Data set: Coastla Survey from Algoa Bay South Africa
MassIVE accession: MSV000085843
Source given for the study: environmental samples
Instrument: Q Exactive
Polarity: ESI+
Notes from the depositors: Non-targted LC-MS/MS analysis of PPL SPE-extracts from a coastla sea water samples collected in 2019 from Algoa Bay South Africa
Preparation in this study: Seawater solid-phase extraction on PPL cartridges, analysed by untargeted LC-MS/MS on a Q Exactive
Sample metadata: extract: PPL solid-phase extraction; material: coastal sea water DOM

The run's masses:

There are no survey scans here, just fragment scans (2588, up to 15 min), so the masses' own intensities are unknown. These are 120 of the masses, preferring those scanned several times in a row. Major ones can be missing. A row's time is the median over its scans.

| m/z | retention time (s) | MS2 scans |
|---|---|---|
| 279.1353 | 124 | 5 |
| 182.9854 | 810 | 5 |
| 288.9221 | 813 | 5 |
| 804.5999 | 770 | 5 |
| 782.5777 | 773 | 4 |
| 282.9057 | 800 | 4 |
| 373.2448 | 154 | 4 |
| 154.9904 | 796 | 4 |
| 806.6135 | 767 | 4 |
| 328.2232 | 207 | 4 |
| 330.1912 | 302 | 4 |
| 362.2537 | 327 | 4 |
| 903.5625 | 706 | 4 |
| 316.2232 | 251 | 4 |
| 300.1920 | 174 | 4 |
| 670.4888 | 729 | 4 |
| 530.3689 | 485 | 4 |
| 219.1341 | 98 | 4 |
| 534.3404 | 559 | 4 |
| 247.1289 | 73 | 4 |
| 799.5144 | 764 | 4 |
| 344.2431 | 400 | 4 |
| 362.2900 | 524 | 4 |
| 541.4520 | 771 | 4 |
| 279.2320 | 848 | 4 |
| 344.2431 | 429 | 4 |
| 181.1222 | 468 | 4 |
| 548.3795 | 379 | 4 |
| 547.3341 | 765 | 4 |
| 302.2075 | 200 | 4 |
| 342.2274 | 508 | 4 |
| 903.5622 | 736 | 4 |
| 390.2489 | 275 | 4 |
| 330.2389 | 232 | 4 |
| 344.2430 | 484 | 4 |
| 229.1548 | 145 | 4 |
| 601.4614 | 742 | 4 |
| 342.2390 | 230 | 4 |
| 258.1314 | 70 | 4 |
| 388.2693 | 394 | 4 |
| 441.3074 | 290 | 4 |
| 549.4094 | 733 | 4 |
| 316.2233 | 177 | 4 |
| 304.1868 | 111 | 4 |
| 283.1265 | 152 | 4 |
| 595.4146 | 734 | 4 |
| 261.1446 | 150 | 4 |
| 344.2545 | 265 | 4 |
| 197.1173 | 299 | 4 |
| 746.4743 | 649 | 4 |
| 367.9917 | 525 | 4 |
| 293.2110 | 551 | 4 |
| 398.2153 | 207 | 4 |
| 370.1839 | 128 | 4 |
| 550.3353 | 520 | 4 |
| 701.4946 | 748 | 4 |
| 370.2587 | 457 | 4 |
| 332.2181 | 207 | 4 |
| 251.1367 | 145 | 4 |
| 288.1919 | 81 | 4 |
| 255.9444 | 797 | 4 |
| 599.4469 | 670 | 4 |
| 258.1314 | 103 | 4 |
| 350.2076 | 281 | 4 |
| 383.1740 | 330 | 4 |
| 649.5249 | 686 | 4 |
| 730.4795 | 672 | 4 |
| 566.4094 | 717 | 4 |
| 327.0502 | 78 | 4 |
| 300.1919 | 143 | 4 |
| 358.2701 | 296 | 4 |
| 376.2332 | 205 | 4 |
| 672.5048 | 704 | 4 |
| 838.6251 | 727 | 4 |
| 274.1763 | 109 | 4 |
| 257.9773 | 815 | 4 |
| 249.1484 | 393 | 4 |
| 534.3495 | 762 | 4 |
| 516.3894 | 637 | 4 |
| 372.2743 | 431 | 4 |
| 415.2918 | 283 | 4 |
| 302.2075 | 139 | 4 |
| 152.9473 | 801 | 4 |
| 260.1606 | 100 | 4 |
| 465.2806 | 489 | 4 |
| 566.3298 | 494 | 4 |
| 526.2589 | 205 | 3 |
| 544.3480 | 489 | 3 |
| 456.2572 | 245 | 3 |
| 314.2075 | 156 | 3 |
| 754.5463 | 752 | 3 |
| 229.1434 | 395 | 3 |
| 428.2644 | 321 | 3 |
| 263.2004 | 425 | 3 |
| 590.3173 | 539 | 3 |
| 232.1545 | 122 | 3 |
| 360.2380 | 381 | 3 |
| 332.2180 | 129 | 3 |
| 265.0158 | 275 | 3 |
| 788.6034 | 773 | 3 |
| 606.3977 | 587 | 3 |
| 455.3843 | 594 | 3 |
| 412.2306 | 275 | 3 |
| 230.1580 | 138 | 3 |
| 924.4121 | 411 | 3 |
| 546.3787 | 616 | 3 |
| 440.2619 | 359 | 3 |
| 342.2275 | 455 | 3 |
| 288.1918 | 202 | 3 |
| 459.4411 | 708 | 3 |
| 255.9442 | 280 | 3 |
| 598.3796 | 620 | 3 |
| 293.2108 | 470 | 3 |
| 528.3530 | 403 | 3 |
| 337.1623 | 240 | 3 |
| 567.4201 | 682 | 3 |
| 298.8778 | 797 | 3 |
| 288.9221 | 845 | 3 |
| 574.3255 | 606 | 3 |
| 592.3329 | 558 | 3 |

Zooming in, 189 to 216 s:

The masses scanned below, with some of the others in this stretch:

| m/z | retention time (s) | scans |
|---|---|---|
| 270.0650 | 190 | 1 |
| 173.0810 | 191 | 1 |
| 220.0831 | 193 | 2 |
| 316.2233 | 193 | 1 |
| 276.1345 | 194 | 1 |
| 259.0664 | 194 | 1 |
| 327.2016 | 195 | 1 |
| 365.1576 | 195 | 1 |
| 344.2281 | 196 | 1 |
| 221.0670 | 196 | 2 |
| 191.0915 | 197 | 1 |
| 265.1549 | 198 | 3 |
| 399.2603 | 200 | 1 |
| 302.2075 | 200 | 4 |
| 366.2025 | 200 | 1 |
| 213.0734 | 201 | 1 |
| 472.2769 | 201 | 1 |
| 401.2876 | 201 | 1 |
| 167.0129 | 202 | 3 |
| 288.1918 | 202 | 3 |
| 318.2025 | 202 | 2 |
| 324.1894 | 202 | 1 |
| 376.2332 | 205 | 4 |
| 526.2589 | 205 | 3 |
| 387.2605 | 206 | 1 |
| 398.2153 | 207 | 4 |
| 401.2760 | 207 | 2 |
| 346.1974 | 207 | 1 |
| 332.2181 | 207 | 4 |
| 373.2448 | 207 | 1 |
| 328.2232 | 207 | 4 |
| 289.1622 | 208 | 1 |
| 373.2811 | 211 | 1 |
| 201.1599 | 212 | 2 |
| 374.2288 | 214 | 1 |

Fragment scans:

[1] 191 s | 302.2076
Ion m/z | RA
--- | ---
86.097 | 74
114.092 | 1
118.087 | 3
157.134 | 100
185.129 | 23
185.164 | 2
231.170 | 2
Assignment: [M+H]+ of C14H27N3O4; a weak lead is Ala-Ile-Val, CCC(C)C(NC(=O)C(C)N)C(=O)NC(C(=O)O)C(C)C or something close to it.
Assigned peaks:
185.129 C9H17N2O2+
157.134 C8H17N2O+
86.097 C5H12N+

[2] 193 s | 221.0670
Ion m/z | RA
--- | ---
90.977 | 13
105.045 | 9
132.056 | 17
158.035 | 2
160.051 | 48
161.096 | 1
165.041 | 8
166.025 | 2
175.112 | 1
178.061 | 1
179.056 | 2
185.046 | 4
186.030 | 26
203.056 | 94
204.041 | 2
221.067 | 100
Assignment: Level 2: 6-propionylpteridine-2,4(1H,3H)-dione | C9H8N4O3 | [M+H]+ | CCC(=O)c1cnc2[nH]c(=O)[nH]c(=O)c2n1. Compound class: Pteridines and derivatives.
Assigned peaks:
221.067 precursor
204.041 C9H6N3O3+
203.056 C9H7N4O2+
185.046 C9H5N4O+
179.056 C7H7N4O2+
166.025 C6H4N3O3+
165.041 C6H5N4O2+
160.051 C8H6N3O+
132.056 C7H6N3+
105.045 C6H5N2+

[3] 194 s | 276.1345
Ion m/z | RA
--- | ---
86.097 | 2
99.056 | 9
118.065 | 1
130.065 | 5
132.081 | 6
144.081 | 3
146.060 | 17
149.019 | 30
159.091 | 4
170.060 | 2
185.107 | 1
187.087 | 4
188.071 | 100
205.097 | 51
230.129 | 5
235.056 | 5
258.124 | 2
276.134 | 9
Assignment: [M+H]+ of C14H17N3O3; probably Alanyl-tryptophan, CC(N)C(=O)NC(Cc1c[nH]c2ccccc12)C(=O)O or a near isomer. Likely class: Carboxylic acids and derivatives.
Assigned peaks:
276.134 precursor
230.129 C13H16N3O+
205.097 C11H13N2O2+
188.071 C11H10NO2+
146.060 C9H8NO+
132.081 C9H10N+
130.065 C9H8N+
99.056 C4H7N2O+

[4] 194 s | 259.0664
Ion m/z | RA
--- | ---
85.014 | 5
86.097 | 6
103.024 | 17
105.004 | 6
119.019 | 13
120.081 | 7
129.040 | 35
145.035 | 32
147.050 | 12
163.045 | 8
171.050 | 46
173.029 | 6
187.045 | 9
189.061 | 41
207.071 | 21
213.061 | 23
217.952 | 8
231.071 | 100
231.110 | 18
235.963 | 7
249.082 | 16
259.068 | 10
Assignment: Losses from the precursor: CO to 231.071, CH2O2 to 213.061.

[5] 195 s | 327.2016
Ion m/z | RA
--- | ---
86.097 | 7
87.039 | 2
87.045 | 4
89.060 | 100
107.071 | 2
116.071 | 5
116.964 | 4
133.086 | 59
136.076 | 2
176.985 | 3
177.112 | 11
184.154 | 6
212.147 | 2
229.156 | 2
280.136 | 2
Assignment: [M+H]+ of C14H30O8: heptaethylene glycol, OCCOCCOCCOCCOCCOCCOCCO. Likely class: Organooxygen compounds.
Assigned peaks:
177.112 C8H17O4+
133.086 C6H13O3+
89.060 C4H9O2+
87.045 C4H7O2+
Possible structures for C14H30O8 [M+H]+ (probability):
heptaethylene glycol, OCCOCCOCCOCCOCCOCCOCCO 0.96
not listed 0.04

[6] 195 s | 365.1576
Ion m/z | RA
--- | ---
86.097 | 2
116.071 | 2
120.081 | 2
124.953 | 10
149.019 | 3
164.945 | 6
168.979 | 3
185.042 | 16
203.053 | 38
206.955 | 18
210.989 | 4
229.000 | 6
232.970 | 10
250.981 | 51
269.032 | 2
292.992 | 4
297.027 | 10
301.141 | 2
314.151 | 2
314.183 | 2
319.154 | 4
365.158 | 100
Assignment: Comes out with scan 5, and together they fit one molecule, C14H30O8, as [M+H]+ there and [M+K]+ here. That would make the ion C14H30KO8+.

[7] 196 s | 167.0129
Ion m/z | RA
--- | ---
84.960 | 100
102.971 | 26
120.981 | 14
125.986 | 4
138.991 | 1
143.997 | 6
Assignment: Reads as inorganic or metal-containing ion.

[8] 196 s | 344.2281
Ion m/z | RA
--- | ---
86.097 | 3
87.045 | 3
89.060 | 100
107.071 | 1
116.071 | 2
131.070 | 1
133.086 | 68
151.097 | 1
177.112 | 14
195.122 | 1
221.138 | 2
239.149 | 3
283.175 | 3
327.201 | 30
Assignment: Elutes with scan 5, and together they fit one molecule, C14H30O8, as [M+H]+ there and [M+NH4]+ here. [M+NH4]+ of C14H30O8: heptaethylene glycol, OCCOCCOCCOCCOCCOCCOCCO. Likely class: Organooxygen compounds.
Assigned peaks:
327.201 C14H31O8+
177.112 C8H17O4+
133.086 C6H13O3+
89.060 C4H9O2+
Possible structures for C14H30O8 [M+NH4]+ (probability):
heptaethylene glycol, OCCOCCOCCOCCOCCOCCOCCO 0.96
not listed 0.04

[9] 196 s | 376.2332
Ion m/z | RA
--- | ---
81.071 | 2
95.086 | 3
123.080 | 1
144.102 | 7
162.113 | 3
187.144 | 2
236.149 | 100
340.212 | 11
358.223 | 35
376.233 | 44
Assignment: Tentatively the lipid LDGTS 8:1;O (C18H33NO7, [M+H]+).
Assigned peaks:
376.233 precursor
358.223 C18H32NO6+
340.212 C18H30NO5+
236.149 C10H22NO5+
144.102 C7H14NO2+

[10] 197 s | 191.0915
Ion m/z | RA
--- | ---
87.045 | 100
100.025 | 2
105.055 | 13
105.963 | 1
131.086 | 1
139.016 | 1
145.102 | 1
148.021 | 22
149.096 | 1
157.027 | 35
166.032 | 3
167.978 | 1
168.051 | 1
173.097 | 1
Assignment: Ion formula probably C8H15O5+. This ion alone may not settle the call.
Assigned peaks:
105.055 C4H9O3+
87.045 C4H7O2+

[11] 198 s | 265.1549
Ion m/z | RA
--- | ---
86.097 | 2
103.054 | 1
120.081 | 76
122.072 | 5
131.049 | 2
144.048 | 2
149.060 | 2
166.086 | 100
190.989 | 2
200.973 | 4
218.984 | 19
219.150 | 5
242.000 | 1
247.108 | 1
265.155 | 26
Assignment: [M+H]+ of C14H20N2O3; a weak lead is 2-(5-aminopentanoylamino)-3-phenylpropanoic acid, NCCCCC(=O)NC(Cc1ccccc1)C(=O)O or something close to it. Likely class: Carboxylic acids and derivatives.
Assigned peaks:
265.155 precursor
219.150 C13H19N2O+
166.086 C9H12NO2+
120.081 C8H10N+
Possible structures for C14H20N2O3 [M+H]+ (probability):
2-(5-aminopentanoylamino)-3-phenylpropanoic acid, NCCCCC(=O)NC(Cc1ccccc1)C(=O)O 0.24
2-(4-aminopentanoylamino)-3-phenylpropanoic acid, CC(N)CCC(=O)NC(Cc1ccccc1)C(=O)O 0.11
2-[(4-amino-2-methylbutanoyl)amino]-3-phenylpropanoic acid, CC(CCN)C(=O)NC(Cc1ccccc1)C(=O)O 0.04
not listed 0.61

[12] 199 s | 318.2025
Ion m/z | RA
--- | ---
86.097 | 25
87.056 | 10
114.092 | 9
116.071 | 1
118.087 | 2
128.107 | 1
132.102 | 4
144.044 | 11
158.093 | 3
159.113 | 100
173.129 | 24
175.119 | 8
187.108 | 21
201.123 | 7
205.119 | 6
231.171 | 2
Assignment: C14H28N3O5+; most likely C14H27N3O5 as [M+H]+. No structure assigned. Likely class: Carboxylic acids and derivatives.
Assigned peaks:
205.119 C8H17N2O4+
201.123 C9H17N2O3+
187.108 C8H15N2O3+
173.129 C8H17N2O2+
159.113 C7H15N2O2+
144.044 C9H6NO+
114.092 C6H12NO+
87.056 C3H7N2O+
86.097 C5H12N+
Possible structures for C14H27N3O5 [M+H]+ (probability):
Ser-Val-Leu, CC(C)CC(NC(=O)C(NC(=O)C(N)CO)C(C)C)C(=O)O 0.25
Ser-Val-Ile, CCC(C)C(NC(=O)C(NC(=O)C(N)CO)C(C)C)C(=O)O 0.12
not listed 0.63

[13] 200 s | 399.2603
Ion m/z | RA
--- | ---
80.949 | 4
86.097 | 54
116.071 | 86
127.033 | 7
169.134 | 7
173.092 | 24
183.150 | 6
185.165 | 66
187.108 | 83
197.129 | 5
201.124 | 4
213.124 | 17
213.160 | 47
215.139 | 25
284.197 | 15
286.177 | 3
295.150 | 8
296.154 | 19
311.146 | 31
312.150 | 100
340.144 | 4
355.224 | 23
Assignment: Ion formula probably C19H35N4O5+.
Assigned peaks:
355.224 C18H31N2O5+
284.197 C14H26N3O3+
215.139 C10H19N2O3+
213.160 C11H21N2O2+
213.124 C10H17N2O3+
197.129 C10H17N2O2+
187.108 C8H15N2O3+
185.165 C10H21N2O+
183.150 C10H19N2O+
173.092 C7H13N2O3+
169.134 C9H17N2O+
116.071 C5H10NO2+
86.097 C5H12N+

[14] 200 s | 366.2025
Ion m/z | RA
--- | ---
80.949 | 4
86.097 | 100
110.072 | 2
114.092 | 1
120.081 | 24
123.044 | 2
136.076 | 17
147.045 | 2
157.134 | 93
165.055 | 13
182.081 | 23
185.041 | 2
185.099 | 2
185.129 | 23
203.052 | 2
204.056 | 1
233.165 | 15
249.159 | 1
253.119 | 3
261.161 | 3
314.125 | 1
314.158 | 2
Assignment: C18H28N3O5+; most likely C18H27N3O5 as [M+H]+. No structure assigned. Likely class: Polypeptides.
Assigned peaks:
233.165 C14H21N2O+
185.129 C9H17N2O2+
182.081 C9H12NO3+
165.055 C9H9O3+
157.134 C8H17N2O+
136.076 C8H10NO+
120.081 C8H10N+
86.097 C5H12N+
Possible structures for C18H27N3O5 [M+H]+ (probability):
Ile-Ala-Tyr, CCC(C)C(N)C(=O)NC(C)C(=O)NC(Cc1ccc(O)cc1)C(=O)O 0.17
Ala-Ile-Tyr, CCC(C)C(NC(=O)C(C)N)C(=O)NC(Cc1ccc(O)cc1)C(=O)O 0.10
Leu-Ala-Tyr, CC(C)CC(N)C(=O)NC(C)C(=O)NC(Cc1ccc(O)cc1)C(=O)O 0.06
not listed 0.67

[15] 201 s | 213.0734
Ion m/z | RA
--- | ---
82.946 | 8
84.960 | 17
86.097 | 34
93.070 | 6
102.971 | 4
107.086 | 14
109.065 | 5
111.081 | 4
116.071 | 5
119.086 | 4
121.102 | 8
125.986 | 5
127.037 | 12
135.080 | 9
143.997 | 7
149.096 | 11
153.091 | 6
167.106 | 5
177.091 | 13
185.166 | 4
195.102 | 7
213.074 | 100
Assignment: Fragments with one fitting formula: 111.081 C7H11O+.

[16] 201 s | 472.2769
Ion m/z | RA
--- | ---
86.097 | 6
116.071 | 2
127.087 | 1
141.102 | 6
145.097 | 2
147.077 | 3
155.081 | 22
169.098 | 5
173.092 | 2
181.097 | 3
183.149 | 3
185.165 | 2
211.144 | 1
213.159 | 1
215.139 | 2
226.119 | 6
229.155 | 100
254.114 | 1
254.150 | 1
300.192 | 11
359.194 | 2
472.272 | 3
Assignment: C21H38N5O7+; most likely C21H37N5O7 as [M+H]+. No structure assigned.
Assigned peaks:
472.272 precursor
300.192 C14H26N3O4+
229.155 C11H21N2O3+
226.119 C10H16N3O3+
169.098 C8H13N2O2+
155.081 C7H11N2O2+
141.102 C7H13N2O+
86.097 C5H12N+

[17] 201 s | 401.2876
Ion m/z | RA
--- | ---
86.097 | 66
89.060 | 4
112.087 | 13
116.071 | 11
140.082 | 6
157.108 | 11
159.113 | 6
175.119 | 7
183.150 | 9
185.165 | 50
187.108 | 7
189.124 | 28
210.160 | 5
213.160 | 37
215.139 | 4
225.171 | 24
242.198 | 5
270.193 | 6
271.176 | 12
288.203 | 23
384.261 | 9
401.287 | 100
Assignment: [M+H]+ of C18H36N6O4; probably isoleucylleucylarginine, CCC(C)C(N)C(=O)NC(CC(C)C)C(=O)NC(CCCN=C(N)N)C(=O)O or a near isomer. Likely class: Polypeptides.
Assigned peaks:
401.287 precursor
384.261 C18H34N5O4+
288.203 C12H26N5O3+
271.176 C12H23N4O3+
270.193 C12H24N5O2+
242.198 C11H24N5O+
225.171 C11H21N4O+
215.139 C10H19N2O3+
213.160 C11H21N2O2+
210.160 C11H20N3O+
189.124 C8H17N2O3+
187.108 C8H15N2O3+
185.165 C10H21N2O+
183.150 C10H19N2O+
175.119 C6H15N4O2+
159.113 C7H15N2O2+
157.108 C6H13N4O+
140.082 C6H10N3O+
116.071 C5H10NO2+
112.087 C5H10N3+
86.097 C5H12N+

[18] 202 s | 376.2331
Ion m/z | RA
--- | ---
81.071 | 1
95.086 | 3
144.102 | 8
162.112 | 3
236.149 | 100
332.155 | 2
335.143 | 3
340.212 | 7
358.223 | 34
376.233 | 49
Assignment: Tentatively the lipid LDGTS 8:1;O (C18H33NO7, [M+H]+).
Assigned peaks:
376.233 precursor
358.223 C18H32NO6+
340.212 C18H30NO5+
236.149 C10H22NO5+
144.102 C7H14NO2+

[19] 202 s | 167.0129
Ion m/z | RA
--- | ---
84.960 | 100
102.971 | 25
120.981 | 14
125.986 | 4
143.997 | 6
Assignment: Reads as inorganic or metal-containing ion.

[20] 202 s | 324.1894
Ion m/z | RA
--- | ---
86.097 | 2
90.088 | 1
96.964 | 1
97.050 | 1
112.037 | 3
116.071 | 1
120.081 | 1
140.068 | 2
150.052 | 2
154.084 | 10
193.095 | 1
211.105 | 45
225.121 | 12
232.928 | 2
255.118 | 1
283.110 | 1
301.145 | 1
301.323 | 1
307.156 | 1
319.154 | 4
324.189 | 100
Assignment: Elutes with scan 1, and the two masses fit one molecule, C14H27N3O4, as [M+H]+ there and [M+Na]+ here. The ion is then C14H27N3NaO4+.
Assigned peaks:
324.189 precursor
225.121 C9H18N2NaO3+
211.105 C8H16N2NaO3+
154.084 C6H13NNaO2+
150.052 C6H9NNaO2+
140.068 C5H11NNaO2+
112.037 C3H7NNaO2+

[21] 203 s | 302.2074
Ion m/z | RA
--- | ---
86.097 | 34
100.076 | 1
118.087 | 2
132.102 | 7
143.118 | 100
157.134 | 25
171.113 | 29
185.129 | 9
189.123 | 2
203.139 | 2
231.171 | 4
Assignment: C14H28N3O4+; most likely C14H27N3O4 as [M+H]+. No structure assigned.
Assigned peaks:
185.129 C9H17N2O2+
171.113 C8H15N2O2+
157.134 C8H17N2O+
143.118 C7H15N2O+
132.102 C6H14NO2+
86.097 C5H12N+
Possible structures for C14H27N3O4 [M+H]+ (probability):
Ala-Val-Leu, CC(C)CC(NC(=O)C(NC(=O)C(C)N)C(C)C)C(=O)O 0.09
Ala-Val-Ile, CCC(C)C(NC(=O)C(NC(=O)C(C)N)C(C)C)C(=O)O 0.06
not listed 0.85

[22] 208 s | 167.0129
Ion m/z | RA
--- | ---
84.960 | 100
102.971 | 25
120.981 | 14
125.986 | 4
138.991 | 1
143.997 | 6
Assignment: Reads as inorganic or metal-containing ion.

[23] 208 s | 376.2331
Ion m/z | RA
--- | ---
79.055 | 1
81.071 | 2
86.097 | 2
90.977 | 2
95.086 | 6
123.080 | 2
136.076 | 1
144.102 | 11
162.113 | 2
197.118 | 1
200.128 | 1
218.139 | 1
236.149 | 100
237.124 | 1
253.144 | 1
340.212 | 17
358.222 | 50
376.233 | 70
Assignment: Tentatively the lipid LDGTS 8:1;O (C18H33NO7, [M+H]+).
Assigned peaks:
376.233 precursor
358.222 C18H32NO6+
340.212 C18H30NO5+
236.149 C10H22NO5+
144.102 C7H14NO2+
95.086 C7H11+

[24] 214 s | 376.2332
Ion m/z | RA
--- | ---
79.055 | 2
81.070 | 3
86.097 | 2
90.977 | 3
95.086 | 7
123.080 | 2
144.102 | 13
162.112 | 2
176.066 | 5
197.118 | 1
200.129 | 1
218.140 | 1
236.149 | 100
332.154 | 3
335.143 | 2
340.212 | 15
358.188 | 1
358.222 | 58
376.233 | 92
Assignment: Tentatively the lipid LDGTS 8:1;O (C18H33NO7, [M+H]+).
Assigned peaks:
376.233 precursor
358.222 C18H32NO6+
340.212 C18H30NO5+
236.149 C10H22NO5+
144.102 C7H14NO2+
95.086 C7H11+

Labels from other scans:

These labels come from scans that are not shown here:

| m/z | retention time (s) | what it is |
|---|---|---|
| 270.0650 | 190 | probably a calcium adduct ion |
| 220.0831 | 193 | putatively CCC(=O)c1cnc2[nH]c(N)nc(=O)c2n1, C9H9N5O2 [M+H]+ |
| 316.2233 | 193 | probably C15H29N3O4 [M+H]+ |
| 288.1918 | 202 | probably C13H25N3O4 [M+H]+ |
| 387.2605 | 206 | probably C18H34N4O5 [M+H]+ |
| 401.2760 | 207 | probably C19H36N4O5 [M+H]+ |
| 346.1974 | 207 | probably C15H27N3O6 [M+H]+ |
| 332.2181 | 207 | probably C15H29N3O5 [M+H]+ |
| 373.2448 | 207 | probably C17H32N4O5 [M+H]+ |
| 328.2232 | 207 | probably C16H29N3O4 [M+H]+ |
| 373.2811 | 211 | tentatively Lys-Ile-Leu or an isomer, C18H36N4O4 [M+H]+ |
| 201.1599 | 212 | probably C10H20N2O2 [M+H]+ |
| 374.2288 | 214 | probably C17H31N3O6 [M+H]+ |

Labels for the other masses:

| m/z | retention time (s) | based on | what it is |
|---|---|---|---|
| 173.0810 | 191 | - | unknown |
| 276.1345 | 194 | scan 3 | likely Alanyl-tryptophan or an isomer, C14H17N3O3 [M+H]+ |
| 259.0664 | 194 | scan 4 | unknown |
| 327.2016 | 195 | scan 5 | heptaethylene glycol, C14H30O8 [M+H]+, usually a lab contaminant |
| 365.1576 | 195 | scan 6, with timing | probably [M+K]+ of the molecule that gives 327.2016 (heptaethylene glycol), usually a lab contaminant |
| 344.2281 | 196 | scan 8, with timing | probably [M+NH4]+ of the molecule that gives 327.2016 (heptaethylene glycol), usually a lab contaminant |
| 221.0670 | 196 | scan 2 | putatively 6-propionylpteridine-2,4(1H,3H)-dione, C9H8N4O3 [M+H]+ |
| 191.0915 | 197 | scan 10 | tentatively C8H15O5+ |
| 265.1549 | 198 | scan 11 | tentatively 2-(5-aminopentanoylamino)-3-phenylpropanoic acid or an isomer, C14H20N2O3 [M+H]+ |
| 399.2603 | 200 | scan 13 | tentatively C19H35N4O5+ |
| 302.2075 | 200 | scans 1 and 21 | tentatively Ala-Ile-Val or an isomer, C14H27N3O4 [M+H]+ |
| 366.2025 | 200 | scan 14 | probably C18H27N3O5 [M+H]+ |
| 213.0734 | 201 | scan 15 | unknown |
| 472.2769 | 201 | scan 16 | probably C21H37N5O7 [M+H]+ |
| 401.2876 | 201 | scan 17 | likely isoleucylleucylarginine or an isomer, C18H36N6O4 [M+H]+ |
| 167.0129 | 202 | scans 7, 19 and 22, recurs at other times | probably an inorganic or metal-containing ion (perhaps background, or a peak's tail) |
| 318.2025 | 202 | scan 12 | probably C14H27N3O5 [M+H]+ |
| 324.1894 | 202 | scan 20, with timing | probably [M+Na]+ of the molecule that gives 302.2075 (tentatively Ala-Ile-Val or an isomer) |
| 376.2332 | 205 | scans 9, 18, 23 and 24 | tentatively LDGTS 8:1;O, C18H33NO7 [M+H]+ |
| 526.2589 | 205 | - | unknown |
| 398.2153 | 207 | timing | probably [M+Na]+ of the molecule that gives 376.2332 (tentatively LDGTS 8:1;O) |
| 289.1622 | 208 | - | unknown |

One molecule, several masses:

- At 195 s, 3 masses probably come from one molecule, heptaethylene glycol (C14H30O8), usually a lab contaminant: 327.2016 [M+H]+, 344.2281 [M+NH4]+ and 365.1576 [M+K]+.
- At 200 s, 2 masses probably come from one molecule, tentatively Ala-Ile-Val or an isomer (C14H27N3O4): 302.2075 [M+H]+ and 324.1894 [M+Na]+.
- At 205 s, 2 masses probably come from one molecule, tentatively LDGTS 8:1;O (C18H33NO7): 376.2332 [M+H]+ and 398.2153 [M+Na]+.